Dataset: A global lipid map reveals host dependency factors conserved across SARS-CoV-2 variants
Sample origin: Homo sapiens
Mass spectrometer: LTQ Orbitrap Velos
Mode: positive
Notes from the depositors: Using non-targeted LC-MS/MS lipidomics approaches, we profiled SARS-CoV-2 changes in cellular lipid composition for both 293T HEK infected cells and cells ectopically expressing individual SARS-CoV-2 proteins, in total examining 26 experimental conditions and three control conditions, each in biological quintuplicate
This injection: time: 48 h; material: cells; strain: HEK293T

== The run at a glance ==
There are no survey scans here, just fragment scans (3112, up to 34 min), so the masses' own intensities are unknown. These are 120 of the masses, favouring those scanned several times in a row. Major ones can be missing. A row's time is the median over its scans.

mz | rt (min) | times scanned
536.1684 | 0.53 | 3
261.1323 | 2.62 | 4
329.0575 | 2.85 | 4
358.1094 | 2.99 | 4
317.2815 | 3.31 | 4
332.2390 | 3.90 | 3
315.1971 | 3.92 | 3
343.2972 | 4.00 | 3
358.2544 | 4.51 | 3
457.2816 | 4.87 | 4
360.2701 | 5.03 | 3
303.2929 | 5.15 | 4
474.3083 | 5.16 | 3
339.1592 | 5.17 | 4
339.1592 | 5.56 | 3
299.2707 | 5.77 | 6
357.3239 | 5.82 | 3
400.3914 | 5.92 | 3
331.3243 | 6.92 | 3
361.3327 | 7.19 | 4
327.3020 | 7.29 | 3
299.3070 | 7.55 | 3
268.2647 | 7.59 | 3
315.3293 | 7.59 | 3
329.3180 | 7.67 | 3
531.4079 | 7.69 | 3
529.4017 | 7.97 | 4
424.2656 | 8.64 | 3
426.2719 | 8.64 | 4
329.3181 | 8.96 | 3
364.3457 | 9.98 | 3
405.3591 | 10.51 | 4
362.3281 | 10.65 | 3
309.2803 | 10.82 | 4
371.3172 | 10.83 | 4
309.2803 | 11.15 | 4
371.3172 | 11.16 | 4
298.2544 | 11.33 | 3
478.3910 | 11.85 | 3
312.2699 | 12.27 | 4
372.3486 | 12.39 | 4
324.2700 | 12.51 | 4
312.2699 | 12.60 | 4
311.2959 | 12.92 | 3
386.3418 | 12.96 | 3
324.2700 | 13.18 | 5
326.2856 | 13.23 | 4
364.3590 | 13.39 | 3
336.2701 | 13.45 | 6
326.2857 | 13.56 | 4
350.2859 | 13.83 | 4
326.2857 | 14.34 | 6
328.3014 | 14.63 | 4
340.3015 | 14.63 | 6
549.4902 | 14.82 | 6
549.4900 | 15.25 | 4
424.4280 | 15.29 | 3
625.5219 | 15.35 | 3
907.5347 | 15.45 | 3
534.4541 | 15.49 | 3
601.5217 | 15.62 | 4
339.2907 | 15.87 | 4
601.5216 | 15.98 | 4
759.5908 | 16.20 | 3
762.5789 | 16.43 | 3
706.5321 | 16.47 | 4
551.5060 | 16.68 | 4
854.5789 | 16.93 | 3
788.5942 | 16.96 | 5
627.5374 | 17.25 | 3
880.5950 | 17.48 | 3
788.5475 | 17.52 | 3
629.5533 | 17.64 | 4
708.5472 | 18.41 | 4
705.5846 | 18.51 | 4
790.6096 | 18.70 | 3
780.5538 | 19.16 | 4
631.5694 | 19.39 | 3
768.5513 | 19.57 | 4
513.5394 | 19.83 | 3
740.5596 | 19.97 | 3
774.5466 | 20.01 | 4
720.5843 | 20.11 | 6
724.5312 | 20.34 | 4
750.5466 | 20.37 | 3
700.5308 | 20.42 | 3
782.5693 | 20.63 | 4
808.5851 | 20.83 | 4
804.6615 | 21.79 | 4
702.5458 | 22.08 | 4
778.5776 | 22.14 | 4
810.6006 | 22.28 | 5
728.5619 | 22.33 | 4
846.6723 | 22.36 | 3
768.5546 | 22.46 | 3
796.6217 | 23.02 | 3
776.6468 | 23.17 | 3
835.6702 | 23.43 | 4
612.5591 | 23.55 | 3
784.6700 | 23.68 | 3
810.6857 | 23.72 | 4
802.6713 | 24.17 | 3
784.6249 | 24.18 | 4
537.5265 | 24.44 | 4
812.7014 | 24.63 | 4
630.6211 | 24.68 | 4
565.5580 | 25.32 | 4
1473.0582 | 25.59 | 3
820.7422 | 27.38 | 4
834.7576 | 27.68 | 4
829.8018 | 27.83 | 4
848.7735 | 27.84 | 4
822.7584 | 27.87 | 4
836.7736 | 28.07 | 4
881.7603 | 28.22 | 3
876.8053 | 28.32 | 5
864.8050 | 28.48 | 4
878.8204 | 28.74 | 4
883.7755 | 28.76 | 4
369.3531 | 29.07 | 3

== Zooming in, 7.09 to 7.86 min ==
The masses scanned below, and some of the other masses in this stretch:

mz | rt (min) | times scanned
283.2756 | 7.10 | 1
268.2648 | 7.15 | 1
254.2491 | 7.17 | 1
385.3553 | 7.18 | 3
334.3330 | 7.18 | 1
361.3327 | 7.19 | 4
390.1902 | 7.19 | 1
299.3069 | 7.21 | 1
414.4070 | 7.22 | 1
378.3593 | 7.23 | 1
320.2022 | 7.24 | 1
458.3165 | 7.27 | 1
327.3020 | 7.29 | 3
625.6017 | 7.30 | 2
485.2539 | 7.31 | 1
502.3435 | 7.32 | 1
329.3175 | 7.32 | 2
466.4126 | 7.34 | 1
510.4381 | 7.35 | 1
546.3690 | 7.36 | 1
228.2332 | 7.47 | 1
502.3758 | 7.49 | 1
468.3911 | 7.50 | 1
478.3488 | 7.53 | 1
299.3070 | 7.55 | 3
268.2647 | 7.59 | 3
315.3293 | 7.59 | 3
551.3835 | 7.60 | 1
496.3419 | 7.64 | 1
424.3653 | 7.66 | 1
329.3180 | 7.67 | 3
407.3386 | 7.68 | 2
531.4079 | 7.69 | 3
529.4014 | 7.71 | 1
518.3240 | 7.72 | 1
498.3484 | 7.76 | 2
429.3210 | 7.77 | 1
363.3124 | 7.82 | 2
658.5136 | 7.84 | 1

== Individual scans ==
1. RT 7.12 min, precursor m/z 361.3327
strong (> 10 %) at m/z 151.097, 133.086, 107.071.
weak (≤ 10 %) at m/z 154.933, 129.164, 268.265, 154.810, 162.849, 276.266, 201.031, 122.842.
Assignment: Tentatively 2-[2-(2-pentadecoxyethoxy)ethoxy]ethanol, CCCCCCCCCCCCCCCOCCOCCOCCO or a related isomer (C21H44O4, [M+H]+).
Peak formulas, by exact mass:
m/z 107.071 C4H11O3+
m/z 129.164 C9H21+
m/z 151.097 C6H15O4+
Ranked candidates for C21H44O4 [M+H]+:
2-[2-(2-pentadecoxyethoxy)ethoxy]ethanol, CCCCCCCCCCCCCCCOCCOCCOCCO: 0.39
something else: 0.61

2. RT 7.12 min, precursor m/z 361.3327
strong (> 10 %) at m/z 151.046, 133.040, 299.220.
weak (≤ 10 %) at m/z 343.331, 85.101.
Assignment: Composition C21H45O4+; not identified further. This scan alone may not settle the call. Much of the strong signal is not assigned to this ion.

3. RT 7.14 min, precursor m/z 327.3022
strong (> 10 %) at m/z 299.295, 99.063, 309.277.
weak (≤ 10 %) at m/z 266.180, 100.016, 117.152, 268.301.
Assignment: Best ion formula, uncertain: C19H39N2O2+.

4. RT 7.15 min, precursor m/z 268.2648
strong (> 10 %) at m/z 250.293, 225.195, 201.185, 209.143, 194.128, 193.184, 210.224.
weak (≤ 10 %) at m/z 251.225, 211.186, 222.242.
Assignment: Best ion formula, uncertain: C17H34NO+. This scan alone may not settle the call. Much of the strong signal is not assigned to this ion.

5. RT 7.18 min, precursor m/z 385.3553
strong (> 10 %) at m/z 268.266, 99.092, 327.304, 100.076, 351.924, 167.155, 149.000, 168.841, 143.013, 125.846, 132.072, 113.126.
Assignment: Small ions: 167.155 C10H19N2+, 100.076 C5H10NO+, 99.092 C5H11N2+. Formula candidates: C21H45N4O2+, score 0.12.

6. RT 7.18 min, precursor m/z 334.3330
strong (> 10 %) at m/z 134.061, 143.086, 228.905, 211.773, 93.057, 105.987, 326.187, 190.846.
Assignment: Best ion formula, uncertain: C19H44NO3+.

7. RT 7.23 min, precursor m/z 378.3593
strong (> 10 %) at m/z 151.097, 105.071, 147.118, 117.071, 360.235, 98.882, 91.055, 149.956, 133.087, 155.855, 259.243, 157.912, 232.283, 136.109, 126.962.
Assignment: Best ion formula, uncertain: C21H48NO4+. This ion alone may not settle the call.
Peak formulas, by exact mass:
m/z 91.055 C7H7+
m/z 105.071 C8H9+
m/z 147.118 C11H15+
m/z 151.097 C6H15O4+

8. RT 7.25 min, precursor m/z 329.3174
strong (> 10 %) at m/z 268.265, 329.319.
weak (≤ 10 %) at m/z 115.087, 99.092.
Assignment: Tentatively N,N-dimethyl-3-(tetradecanoylamino)propan-1-amine oxide, CCCCCCCCCCCCCC(=O)NCCC[N+](C)(C)[O-] or a related isomer (C19H40N2O2, [M+H]+).
Peak formulas, by exact mass:
m/z 268.265 C17H34NO+
m/z 329.319 C19H41N2O2+ precursor

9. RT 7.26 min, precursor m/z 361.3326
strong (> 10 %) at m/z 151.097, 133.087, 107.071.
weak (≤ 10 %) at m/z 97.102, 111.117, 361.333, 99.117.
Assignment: Tentatively 2-[2-(2-pentadecoxyethoxy)ethoxy]ethanol, CCCCCCCCCCCCCCCOCCOCCOCCO or a related isomer (C21H44O4, [M+H]+).
Peak formulas, by exact mass:
m/z 97.102 C7H13+
m/z 107.071 C4H11O3+
m/z 151.097 C6H15O4+
m/z 361.333 C21H45O4+ precursor
Ranked candidates for C21H44O4 [M+H]+:
2-[2-(2-pentadecoxyethoxy)ethoxy]ethanol, CCCCCCCCCCCCCCCOCCOCCOCCO: 0.40
something else: 0.60

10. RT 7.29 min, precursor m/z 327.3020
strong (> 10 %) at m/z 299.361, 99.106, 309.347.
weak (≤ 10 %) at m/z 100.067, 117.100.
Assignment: Best ion formula, uncertain: C19H39N2O2+. Much of the strong signal is not assigned to this ion.

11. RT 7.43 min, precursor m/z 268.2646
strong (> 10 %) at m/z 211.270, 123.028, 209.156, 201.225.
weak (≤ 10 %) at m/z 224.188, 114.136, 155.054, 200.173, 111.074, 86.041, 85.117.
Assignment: Best ion formula, uncertain: C17H34NO+. This scan alone may not settle the call. Much of the strong signal is not assigned to this ion.

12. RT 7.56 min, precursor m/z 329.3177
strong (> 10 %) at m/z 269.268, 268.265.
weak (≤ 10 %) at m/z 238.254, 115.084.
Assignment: Composition C19H41N2O2+; not identified further. This scan alone may not settle the call. Much of the strong signal is not assigned to this ion.

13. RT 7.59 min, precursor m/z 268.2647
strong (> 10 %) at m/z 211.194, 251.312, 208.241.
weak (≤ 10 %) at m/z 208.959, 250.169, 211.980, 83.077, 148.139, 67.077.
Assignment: Best ion formula, uncertain: C17H34NO+.

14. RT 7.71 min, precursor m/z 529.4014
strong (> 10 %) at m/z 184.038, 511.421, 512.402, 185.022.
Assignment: Best ion formula, uncertain: C32H53N2O4+. This scan alone may not settle the call.

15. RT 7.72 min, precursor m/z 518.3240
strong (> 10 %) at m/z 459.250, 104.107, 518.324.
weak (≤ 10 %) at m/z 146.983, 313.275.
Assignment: Probably LPC 16:0, C24H50NO7P, as [M+Na]+.
Peak formulas, by exact mass:
m/z 104.107 C5H14NO+
m/z 146.983 C2H5NaO4P+
m/z 313.275 C19H37O3+
m/z 459.250 C21H41NaO7P+
m/z 518.324 C24H50NNaO7P+ precursor

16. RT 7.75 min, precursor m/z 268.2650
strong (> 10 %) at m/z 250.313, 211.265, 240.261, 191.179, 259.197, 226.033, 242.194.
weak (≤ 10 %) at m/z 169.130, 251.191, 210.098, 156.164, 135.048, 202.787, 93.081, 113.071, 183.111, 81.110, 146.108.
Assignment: Best ion formula, uncertain: C17H34NO+. This scan alone may not settle the call. Much of the strong signal is not assigned to this ion.

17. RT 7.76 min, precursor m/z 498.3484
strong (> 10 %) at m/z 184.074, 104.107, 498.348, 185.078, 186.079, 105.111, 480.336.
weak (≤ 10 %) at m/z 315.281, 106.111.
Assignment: Best ion formula, uncertain: C24H51NO7P+. The selected precursor is its M+2 isotope peak.

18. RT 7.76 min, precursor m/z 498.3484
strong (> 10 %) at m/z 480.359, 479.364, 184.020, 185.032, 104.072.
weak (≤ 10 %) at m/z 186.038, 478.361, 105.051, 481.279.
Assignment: Best ion formula, uncertain: C24H51NO7P+. The selected precursor is its M+2 isotope peak.

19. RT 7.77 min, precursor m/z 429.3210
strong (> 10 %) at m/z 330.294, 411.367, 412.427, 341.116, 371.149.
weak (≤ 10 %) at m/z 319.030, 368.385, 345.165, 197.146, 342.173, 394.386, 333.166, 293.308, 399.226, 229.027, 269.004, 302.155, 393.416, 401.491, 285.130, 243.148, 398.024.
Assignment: Composition C22H46NaO6+; not identified further. This ion alone may not settle the call.

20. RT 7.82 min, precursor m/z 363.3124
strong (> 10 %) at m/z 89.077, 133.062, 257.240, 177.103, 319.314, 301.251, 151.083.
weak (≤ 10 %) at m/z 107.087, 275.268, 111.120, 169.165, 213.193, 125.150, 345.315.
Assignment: Composition C20H43O5+; not identified further. This scan alone may not settle the call. Much of the strong signal is not assigned to this ion.

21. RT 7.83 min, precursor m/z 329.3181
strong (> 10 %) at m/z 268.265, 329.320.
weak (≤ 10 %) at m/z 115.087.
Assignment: Best ion formula, uncertain: C19H41N2O2+.
Peak formulas, by exact mass:
m/z 268.265 C17H34NO+
m/z 329.320 C19H41N2O2+ precursor
Ranked candidates for C19H40N2O2 [M+H]+:
N,N-dimethyl-3-(tetradecanoylamino)propan-1-amine oxide, CCCCCCCCCCCCCC(=O)NCCC[N+](C)(C)[O-]: 0.27
something else: 0.73

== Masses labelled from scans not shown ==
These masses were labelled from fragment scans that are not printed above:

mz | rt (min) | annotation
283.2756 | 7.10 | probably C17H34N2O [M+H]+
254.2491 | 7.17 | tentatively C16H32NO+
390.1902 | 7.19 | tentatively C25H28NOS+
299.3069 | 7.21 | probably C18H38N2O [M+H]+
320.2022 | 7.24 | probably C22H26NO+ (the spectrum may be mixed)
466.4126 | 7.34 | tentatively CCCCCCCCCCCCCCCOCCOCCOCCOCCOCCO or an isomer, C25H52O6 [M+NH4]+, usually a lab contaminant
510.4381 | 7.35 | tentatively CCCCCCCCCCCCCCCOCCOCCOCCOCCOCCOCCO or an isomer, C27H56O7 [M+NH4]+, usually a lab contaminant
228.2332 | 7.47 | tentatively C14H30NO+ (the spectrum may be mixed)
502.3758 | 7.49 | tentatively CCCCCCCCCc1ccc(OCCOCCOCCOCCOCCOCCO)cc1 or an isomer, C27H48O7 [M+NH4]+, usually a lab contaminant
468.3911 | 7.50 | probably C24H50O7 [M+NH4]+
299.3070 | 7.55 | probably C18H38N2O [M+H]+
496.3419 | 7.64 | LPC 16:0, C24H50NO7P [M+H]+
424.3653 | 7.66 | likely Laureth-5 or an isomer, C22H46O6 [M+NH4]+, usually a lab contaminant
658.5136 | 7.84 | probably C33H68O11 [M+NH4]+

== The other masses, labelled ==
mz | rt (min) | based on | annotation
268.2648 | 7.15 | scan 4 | tentatively C17H34NO+ (the spectrum may be mixed)
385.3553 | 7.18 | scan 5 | unlabelled
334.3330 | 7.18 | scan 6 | tentatively C19H44NO3+
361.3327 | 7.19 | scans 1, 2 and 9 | tentatively 2-[2-(2-pentadecoxyethoxy)ethoxy]ethanol or an isomer, C21H44O4 [M+H]+, usually a lab contaminant
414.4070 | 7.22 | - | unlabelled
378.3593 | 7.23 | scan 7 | tentatively C21H48NO4+
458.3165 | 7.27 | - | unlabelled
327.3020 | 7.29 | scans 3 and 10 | tentatively C19H39N2O2+
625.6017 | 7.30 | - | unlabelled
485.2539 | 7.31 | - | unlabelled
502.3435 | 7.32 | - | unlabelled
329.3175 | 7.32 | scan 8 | tentatively N,N-dimethyl-3-(tetradecanoylamino)propan-1-amine oxide or an isomer, C19H40N2O2 [M+H]+, usually a lab contaminant
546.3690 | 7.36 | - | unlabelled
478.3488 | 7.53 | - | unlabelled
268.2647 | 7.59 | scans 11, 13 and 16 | tentatively C17H34NO+ (the spectrum may be mixed)
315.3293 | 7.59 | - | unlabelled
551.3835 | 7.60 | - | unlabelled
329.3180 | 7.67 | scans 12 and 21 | probably C19H41N2O2+ (the spectrum may be mixed)
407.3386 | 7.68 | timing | probably [M+H]+ of the molecule that gives 424.3653 (likely Laureth-5 or an isomer), usually a lab contaminant
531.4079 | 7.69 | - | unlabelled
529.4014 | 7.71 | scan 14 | tentatively C32H53N2O4+
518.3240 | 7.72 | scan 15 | likely LPC 16:0, C24H50NO7P [M+Na]+
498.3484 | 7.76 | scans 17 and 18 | perhaps an isotope peak of C24H51NO7P+
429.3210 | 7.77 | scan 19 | probably C22H46NaO6+
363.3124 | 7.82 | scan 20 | probably C20H43O5+ (the spectrum may be mixed)

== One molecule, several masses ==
- At 7.66 min, 2 masses probably come from one molecule, likely Laureth-5 or an isomer (C22H46O6), usually a lab contaminant: 424.3653 [M+NH4]+ and 407.3386 [M+H]+.